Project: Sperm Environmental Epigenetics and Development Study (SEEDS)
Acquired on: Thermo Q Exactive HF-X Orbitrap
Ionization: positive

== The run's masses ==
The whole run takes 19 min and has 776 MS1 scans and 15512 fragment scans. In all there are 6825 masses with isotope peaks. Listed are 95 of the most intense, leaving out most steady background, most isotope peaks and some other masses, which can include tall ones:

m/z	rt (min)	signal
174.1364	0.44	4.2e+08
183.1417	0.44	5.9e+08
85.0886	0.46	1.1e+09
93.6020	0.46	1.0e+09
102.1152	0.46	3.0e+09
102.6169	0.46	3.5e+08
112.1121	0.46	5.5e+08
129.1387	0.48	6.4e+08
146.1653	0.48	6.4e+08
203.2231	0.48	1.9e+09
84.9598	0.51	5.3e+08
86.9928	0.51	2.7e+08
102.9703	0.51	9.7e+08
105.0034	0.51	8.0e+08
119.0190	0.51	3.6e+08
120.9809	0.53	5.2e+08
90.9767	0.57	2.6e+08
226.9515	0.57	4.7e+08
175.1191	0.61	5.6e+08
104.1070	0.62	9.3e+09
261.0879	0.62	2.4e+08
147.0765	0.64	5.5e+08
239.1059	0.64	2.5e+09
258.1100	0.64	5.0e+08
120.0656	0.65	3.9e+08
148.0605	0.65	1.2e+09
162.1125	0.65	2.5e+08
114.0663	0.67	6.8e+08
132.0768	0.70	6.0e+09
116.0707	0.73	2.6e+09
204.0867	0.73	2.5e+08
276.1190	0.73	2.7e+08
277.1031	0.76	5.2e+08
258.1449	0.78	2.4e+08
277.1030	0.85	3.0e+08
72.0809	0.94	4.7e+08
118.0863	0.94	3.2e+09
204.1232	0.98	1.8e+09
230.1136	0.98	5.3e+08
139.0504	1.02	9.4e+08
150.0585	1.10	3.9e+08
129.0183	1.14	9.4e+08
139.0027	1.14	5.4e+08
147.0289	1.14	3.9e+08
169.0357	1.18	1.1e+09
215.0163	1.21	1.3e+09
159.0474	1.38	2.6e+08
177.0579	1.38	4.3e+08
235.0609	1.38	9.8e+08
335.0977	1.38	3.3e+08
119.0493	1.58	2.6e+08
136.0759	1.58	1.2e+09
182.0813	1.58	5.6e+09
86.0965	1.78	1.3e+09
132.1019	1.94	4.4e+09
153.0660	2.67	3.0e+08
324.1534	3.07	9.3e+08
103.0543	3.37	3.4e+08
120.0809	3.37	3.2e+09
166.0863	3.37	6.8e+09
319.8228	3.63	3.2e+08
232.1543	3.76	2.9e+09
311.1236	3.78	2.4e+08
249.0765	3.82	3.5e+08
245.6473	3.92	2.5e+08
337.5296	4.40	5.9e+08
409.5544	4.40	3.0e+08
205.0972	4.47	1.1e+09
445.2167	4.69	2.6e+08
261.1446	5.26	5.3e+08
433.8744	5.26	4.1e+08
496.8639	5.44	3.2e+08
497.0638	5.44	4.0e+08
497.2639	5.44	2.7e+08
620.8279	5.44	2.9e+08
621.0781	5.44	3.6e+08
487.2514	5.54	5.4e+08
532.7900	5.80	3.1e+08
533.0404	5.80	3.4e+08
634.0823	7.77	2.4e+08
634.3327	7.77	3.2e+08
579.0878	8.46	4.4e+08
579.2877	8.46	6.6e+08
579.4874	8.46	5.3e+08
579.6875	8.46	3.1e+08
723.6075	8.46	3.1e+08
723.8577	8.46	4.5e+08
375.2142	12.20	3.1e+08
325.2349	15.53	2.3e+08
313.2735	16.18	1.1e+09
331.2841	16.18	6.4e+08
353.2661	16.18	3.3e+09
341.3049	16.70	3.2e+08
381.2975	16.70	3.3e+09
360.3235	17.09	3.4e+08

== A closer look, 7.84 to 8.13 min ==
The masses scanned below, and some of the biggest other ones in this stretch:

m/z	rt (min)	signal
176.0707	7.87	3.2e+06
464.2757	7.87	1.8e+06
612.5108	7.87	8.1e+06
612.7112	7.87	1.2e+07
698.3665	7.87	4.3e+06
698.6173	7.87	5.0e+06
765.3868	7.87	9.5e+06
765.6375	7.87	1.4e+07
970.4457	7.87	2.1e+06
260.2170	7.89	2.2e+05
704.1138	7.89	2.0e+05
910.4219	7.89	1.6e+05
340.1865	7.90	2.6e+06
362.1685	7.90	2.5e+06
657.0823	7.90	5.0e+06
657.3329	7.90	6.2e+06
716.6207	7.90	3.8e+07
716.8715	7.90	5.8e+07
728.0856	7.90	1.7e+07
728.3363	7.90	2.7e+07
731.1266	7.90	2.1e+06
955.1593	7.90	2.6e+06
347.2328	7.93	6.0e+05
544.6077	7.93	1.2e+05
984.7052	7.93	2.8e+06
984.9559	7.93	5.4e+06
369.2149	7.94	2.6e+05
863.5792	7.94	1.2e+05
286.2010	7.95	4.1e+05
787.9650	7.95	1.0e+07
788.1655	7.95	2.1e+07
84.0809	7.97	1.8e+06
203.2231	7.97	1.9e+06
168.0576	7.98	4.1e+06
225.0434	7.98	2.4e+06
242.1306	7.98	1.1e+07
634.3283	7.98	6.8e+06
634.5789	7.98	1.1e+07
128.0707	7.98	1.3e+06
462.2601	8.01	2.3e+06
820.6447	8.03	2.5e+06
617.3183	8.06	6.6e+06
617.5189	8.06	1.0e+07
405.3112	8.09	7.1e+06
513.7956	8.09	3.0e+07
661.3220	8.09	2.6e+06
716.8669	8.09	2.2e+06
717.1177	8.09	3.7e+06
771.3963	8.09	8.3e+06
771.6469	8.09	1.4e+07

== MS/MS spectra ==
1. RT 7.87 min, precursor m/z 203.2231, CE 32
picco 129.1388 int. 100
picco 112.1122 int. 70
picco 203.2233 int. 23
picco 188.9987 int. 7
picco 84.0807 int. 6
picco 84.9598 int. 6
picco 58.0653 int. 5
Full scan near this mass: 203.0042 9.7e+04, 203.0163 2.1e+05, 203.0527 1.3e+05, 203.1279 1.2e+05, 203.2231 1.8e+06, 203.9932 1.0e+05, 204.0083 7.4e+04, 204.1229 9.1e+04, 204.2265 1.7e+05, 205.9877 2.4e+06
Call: Spermine, C10H26N4, [M+H]+, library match (level 2). SMILES NCCCNCCCCNCCCN. Class: Organic nitrogen compounds / Organonitrogen compounds.
Assigned peaks: 203.2233: C10H27N4+ precursor; 129.1388: C7H17N2+ (piece *CCCCNCCCN); 84.0807: C5H10N+; 58.0653: C3H8N+

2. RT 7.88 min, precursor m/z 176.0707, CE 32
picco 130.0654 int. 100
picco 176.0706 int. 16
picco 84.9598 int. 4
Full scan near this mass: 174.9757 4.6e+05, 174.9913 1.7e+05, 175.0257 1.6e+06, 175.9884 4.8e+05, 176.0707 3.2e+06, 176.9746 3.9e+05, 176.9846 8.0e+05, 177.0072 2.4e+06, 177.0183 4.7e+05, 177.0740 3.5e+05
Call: Ion C10H10NO2+, likely [M+H]+ of C10H9NO2; structure open. Likely class: Indoles and derivatives.
Chance of each structure for C10H9NO2 [M+H]+: Indole-3-acetic acid, O=C(O)Cc1c[nH]c2ccccc12: 37%; something else: 63%
Assigned peaks: 176.0706: C10H10NO2+ precursor; 130.0654: C9H8N+ (loss of CH2O2)

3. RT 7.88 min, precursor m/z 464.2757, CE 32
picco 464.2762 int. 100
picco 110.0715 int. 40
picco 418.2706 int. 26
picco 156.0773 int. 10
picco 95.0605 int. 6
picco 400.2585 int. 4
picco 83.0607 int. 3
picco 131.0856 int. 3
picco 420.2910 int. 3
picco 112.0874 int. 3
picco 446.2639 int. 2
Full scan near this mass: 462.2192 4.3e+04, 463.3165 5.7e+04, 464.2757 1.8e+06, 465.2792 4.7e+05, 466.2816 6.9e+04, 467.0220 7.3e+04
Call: Ion C24H38N3O6+, likely [M+H]+ of C24H37N3O6; structure open. Likely class: Carboxylic acids and derivatives.
Assigned peaks: 464.2762: C24H38N3O6+ precursor; 418.2706: C23H36N3O4+ (loss of CH2O2); 156.0773: C6H10N3O2+; 131.0856: C10H11+; 112.0874: C5H10N3+; 110.0715: C5H8N3+; 95.0605: C5H7N2+; 83.0607: C4H7N2+

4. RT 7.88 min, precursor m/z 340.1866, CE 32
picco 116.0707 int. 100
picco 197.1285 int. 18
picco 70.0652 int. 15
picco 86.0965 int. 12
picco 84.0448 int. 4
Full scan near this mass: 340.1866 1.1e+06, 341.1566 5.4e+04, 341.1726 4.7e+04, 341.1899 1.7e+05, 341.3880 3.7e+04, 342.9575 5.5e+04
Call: [M+H]+ of C16H25N3O5; a weak lead is CCC(C)C(NC(=O)C1CCC(=O)N1)C(=O)N1CCCC1C(=O)O or something close to it.
Assigned peaks: 197.1285: C10H17N2O2+; 116.0707: C5H10NO2+; 86.0965: C5H12N+; 84.0448: C4H6NO+; 70.0652: C4H8N+

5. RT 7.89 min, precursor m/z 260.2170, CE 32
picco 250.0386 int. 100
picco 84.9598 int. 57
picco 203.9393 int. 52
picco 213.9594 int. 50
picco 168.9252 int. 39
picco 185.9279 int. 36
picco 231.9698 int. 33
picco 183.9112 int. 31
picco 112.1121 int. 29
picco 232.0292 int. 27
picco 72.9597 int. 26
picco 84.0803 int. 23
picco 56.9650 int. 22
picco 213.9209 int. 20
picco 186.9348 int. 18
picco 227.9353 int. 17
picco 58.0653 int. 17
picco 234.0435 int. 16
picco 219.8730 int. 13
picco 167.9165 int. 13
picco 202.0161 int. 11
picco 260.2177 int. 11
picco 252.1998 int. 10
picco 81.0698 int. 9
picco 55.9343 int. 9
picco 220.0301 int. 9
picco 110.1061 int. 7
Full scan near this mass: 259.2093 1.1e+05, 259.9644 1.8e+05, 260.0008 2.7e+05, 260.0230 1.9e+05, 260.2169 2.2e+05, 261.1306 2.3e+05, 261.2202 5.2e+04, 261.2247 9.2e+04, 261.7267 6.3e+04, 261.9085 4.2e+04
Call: Small ions: 112.1121 C7H14N+, 58.0653 C3H8N+. No confident formula. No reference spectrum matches. The spectrum may be mixed.

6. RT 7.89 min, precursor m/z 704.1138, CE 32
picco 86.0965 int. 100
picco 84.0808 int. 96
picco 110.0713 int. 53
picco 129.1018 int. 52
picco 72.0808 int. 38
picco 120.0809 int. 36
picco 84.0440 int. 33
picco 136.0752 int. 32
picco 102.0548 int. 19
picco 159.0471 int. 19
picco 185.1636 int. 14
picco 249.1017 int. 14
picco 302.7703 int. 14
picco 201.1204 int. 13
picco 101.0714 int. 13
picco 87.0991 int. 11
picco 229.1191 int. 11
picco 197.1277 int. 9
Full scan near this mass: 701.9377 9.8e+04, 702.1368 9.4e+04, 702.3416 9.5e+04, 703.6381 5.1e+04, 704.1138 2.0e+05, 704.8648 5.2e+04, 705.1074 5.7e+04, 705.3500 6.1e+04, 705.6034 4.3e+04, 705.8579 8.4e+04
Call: Small ions: 120.0809 C8H10N+, 110.0713 C5H8N3+, 102.0548 C4H8NO2+, 101.0714 C4H9N2O+, 86.0965 C5H12N+, 84.0808 C5H10N+, 84.0440 C4H6NO+, 72.0808 C4H10N+. Possible markers: 120.0809 (phenylalanine immonium), 110.0713 (histidine immonium), 86.0965 (leucine or isoleucine immonium). No confident formula. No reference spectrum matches.

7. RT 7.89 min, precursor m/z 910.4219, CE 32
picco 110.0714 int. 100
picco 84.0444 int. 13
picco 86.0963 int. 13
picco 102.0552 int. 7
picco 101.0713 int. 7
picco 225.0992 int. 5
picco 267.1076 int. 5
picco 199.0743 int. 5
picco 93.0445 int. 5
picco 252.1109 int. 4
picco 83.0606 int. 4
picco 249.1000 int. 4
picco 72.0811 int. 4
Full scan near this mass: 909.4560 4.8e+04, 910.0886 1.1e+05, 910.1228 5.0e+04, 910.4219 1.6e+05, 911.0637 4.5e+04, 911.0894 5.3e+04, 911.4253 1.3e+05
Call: Small ions: 110.0714 C5H8N3+, 102.0552 C4H8NO2+, 101.0713 C4H9N2O+, 86.0963 C5H12N+, 84.0444 C4H6NO+. Possible markers: 110.0714 (histidine immonium). No confident formula. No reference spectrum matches. The spectrum may be mixed.

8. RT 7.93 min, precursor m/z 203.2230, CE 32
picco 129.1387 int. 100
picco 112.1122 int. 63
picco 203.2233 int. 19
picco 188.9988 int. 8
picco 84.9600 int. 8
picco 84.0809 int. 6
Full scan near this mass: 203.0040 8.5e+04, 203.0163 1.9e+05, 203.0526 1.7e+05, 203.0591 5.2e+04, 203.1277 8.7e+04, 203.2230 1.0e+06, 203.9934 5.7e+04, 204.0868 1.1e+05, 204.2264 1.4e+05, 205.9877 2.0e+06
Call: Putatively Spermine (C10H26N4, [M+H]+): NCCCNCCCCNCCCN. Class: Organic nitrogen compounds > Organonitrogen compounds.
Assigned peaks: 203.2233: C10H27N4+ precursor; 129.1387: C7H17N2+ (piece *CCCCNCCCN); 84.0809: C5H10N+

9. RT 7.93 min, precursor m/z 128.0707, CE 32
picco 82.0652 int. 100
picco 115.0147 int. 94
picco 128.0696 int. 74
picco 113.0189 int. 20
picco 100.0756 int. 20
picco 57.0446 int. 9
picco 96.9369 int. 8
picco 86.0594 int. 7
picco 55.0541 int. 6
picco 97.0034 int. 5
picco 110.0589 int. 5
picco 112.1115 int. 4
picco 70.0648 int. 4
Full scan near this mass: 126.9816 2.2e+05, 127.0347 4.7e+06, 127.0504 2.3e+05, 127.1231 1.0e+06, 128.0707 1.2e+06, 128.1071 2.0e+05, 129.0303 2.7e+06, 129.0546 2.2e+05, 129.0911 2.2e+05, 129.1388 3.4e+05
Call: The ion is C6H10NO2+. Likely class: Carboxylic acids and derivatives.
Chance of each structure: 2,3,4,5-tetrahydropyridine-2-carboxylic acid, O=C(O)C1CCCC=N1 as [M+H]+: 12%; O=C(O)C1CCC(O)CN1 as [M+H-H2O]+: 6%; Allysine, NC(CCCC=O)C(=O)O as [M+H-H2O]+: 4%; something else: 78%
Assigned peaks: 128.0696: C6H10NO2+ precursor; 100.0756: C5H10NO+ (loss of CO); 86.0594: C4H8NO+ (loss of C2H2O); 82.0652: C5H8N+ (loss of CH2O2); 70.0648: C4H8N+ (loss of C2H2O2); 55.0541: C4H7+ (loss of C2H3NO2)

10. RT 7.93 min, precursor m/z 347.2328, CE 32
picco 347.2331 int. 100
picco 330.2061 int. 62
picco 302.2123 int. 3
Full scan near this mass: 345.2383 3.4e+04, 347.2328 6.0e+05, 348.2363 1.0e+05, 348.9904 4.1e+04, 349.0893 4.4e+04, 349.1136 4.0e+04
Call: The ion is C20H31N2O3+.
Assigned peaks: 347.2331: C20H31N2O3+ precursor; 330.2061: C20H28NO3+ (loss of NH3); 302.2123: C19H28NO2+ (loss of CH3NO)

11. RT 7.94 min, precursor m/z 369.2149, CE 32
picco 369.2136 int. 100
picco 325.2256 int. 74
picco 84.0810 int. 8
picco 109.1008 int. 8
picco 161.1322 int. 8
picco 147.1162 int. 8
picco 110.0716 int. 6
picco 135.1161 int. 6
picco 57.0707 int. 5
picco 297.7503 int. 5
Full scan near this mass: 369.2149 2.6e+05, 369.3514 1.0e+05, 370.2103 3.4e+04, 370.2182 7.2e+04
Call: The ion is C20H30N2NaO3+. Another ion of the same compound would help confirm this.
Assigned peaks: 369.2136: C20H30N2NaO3+ precursor; 325.2256: C19H30N2NaO+ (loss of CO2); 161.1322: C12H17+; 147.1162: C11H15+; 135.1161: C10H15+; 109.1008: C8H13+; 84.0810: C5H10N+; 57.0707: C4H9+

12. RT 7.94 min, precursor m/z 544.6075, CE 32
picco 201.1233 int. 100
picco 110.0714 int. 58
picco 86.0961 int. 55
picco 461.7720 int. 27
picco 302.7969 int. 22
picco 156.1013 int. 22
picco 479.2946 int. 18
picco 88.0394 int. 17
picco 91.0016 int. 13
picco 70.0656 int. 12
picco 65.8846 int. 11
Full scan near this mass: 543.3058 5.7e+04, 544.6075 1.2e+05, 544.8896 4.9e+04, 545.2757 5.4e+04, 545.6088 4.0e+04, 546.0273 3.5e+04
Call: Small ions: 110.0714 C5H8N3+, 88.0394 C3H6NO2+, 86.0961 C5H12N+, 70.0656 C4H8N+. Possible markers: 110.0714 (histidine immonium), 86.0961 (leucine or isoleucine immonium). No confident formula. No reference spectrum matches.

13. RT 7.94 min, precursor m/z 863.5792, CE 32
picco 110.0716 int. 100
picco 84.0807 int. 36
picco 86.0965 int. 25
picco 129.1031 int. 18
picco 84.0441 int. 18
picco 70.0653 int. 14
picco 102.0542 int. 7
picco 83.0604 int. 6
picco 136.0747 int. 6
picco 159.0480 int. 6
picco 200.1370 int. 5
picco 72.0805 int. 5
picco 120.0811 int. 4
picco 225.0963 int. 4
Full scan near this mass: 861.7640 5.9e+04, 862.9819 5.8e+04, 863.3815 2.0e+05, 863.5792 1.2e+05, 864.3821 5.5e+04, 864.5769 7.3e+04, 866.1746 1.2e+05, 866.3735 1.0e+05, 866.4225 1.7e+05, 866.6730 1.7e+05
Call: Small ions: 110.0716 C5H8N3+, 86.0965 C5H12N+, 84.0807 C5H10N+, 84.0441 C4H6NO+, 83.0604 C4H7N2+, 72.0805 C4H10N+, 70.0653 C4H8N+. Possible markers: 110.0716 (histidine immonium), 86.0965 (leucine or isoleucine immonium), 84.0807 (lysine or pipecolate immonium). No confident formula. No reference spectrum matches. The spectrum may be mixed.

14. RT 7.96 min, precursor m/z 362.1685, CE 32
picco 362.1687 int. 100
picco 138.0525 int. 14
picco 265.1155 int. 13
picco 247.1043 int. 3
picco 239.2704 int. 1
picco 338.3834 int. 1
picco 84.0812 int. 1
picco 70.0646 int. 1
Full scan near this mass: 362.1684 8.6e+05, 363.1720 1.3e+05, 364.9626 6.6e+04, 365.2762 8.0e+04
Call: Elutes with scan 4, and the two masses fit one molecule, C16H25N3O5, as [M+H]+ there and [M+Na]+ here. That would make the ion C16H25N3NaO5+.
Chance of each structure for C16H25N3O5 [M+Na]+: CCC(C)C(NC(=O)C1CCC(=O)N1)C(=O)N1CCCC1C(=O)O: 29%; CC(C)CC(NC(=O)C1CCC(=O)N1)C(=O)N1CCCC1C(=O)O: 26%; something else: 45%
Assigned peaks: 362.1687: C16H25N3NaO5+ precursor; 265.1155: C11H18N2NaO4+ (loss of C5H7NO); 138.0525: C5H9NNaO2+; 84.0812: C5H10N+; 70.0646: C4H8N+

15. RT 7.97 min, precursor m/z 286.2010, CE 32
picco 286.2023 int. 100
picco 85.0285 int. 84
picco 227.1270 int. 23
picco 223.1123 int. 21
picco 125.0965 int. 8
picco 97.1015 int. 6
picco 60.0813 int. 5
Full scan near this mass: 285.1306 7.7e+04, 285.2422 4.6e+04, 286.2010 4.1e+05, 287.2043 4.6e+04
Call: Level 3: CAR 8:1 | C15H27NO4 | [M+H]+.
Assigned peaks: 286.2023: C15H28NO4+ precursor; 125.0965: C8H13O+; 97.1015: C7H13+; 85.0285: C4H5O2+; 60.0813: C3H10N+

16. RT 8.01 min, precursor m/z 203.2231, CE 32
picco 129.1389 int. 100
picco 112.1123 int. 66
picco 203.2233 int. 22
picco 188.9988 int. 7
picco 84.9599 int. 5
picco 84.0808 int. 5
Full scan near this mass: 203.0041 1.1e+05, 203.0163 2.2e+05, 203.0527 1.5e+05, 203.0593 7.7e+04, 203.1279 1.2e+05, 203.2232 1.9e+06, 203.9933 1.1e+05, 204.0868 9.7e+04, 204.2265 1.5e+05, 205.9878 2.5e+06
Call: Putatively Spermine (C10H26N4, [M+H]+): NCCCNCCCCNCCCN. Class: Organic nitrogen compounds > Organonitrogen compounds.
Assigned peaks: 203.2233: C10H27N4+ precursor; 129.1389: C7H17N2+ (piece *CCCCNCCCN); 84.0808: C5H10N+

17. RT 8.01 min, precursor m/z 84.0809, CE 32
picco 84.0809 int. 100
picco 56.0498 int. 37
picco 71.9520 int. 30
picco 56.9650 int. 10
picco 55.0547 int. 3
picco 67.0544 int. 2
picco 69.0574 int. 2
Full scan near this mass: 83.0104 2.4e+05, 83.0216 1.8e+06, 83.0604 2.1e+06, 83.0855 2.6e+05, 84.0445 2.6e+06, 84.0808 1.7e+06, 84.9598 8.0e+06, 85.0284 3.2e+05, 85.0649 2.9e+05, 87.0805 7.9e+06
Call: The ion is C5H10N+. This scan alone may not settle the call. The spectrum may be mixed.

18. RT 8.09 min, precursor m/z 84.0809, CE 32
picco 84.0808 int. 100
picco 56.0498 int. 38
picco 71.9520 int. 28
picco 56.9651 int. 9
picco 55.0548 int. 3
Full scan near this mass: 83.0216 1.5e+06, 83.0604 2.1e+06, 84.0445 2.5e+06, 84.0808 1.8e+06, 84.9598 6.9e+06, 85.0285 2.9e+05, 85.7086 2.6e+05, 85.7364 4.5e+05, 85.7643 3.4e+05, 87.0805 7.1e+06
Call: The ion is C5H10N+.
Chance of each structure: Prolinol, OCC1CCCN1 as [M+H-H2O]+: 18%; piperidin-3-ol, OC1CCCNC1 as [M+H-H2O]+: 10%; Tetrahydropyridine, C1=CNCCC1 as [M+H]+: 5%; something else: 67%
Assigned peaks: 84.0808: C5H10N+ precursor; 56.0498: C3H6N+ (loss of C2H4); 55.0548: C4H7+ (loss of CH3N)

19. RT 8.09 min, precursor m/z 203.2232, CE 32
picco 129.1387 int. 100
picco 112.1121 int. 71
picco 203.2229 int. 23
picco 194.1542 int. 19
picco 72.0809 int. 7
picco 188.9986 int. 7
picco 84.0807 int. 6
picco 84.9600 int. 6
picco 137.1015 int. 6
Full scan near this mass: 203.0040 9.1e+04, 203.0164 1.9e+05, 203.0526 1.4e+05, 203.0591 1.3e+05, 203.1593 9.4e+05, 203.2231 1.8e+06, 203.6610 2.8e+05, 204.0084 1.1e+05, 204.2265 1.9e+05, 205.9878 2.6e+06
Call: [M+H]+, C10H26N4, NCCCNCCCCNCCCN, Spermine [level 2]. Class: Organic nitrogen compounds > Organonitrogen compounds.
Assigned peaks: 203.2229: C10H27N4+ precursor; 129.1387: C7H17N2+ (piece *CCCCNCCCN); 84.0807: C5H10N+; 72.0809: C4H10N+

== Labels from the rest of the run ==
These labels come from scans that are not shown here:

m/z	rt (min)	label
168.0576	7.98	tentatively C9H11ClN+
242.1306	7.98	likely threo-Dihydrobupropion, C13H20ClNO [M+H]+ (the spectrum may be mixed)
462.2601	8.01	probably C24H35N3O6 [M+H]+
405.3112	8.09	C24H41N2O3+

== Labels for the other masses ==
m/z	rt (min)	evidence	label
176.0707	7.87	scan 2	probably C10H9NO2 [M+H]+
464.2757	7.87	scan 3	probably C24H37N3O6 [M+H]+
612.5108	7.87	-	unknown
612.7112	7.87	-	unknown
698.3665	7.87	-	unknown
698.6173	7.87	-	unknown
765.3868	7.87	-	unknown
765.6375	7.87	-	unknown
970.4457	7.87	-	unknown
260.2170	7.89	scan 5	unknown
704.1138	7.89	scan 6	unknown
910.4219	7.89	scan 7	unknown
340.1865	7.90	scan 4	tentatively CCC(C)C(NC(=O)C1CCC(=O)N1)C(=O)N1CCCC1C(=O)O or an isomer, C16H25N3O5 [M+H]+
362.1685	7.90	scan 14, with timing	probably [M+Na]+ of the molecule that gives 340.1865 (tentatively CCC(C)C(NC(=O)C1CCC(=O)N1)C(=O)N1CCCC1C(=O)O or an isomer)
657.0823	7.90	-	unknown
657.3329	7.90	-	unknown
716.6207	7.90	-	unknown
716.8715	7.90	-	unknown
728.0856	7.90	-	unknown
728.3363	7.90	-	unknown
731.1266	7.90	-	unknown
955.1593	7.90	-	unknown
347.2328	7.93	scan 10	C20H31N2O3+
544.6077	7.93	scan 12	unknown
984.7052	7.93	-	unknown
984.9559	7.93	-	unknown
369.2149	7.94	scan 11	probably C20H30N2NaO3+
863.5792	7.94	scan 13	unknown
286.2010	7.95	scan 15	CAR 8:1, C15H27NO4 [M+H]+
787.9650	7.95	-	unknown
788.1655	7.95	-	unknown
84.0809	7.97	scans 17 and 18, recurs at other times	probably C5H10N+ (the spectrum may be mixed) (perhaps background, or a peak's tail)
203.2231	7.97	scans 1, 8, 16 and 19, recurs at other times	putatively Spermine, C10H26N4 [M+H]+ (perhaps background, or a peak's tail)
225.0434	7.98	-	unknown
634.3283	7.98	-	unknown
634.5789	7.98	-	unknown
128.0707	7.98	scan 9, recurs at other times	C6H10NO2+ (perhaps background, or a peak's tail)
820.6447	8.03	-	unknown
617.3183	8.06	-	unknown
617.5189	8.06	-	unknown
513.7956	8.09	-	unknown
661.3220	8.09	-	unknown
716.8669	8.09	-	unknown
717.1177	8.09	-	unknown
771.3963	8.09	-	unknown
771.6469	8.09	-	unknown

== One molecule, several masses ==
- At 7.90 min, 2 masses probably come from one molecule, tentatively CCC(C)C(NC(=O)C1CCC(=O)N1)C(=O)N1CCCC1C(=O)O or an isomer (C16H25N3O5): 340.1865 [M+H]+ and 362.1685 [M+Na]+.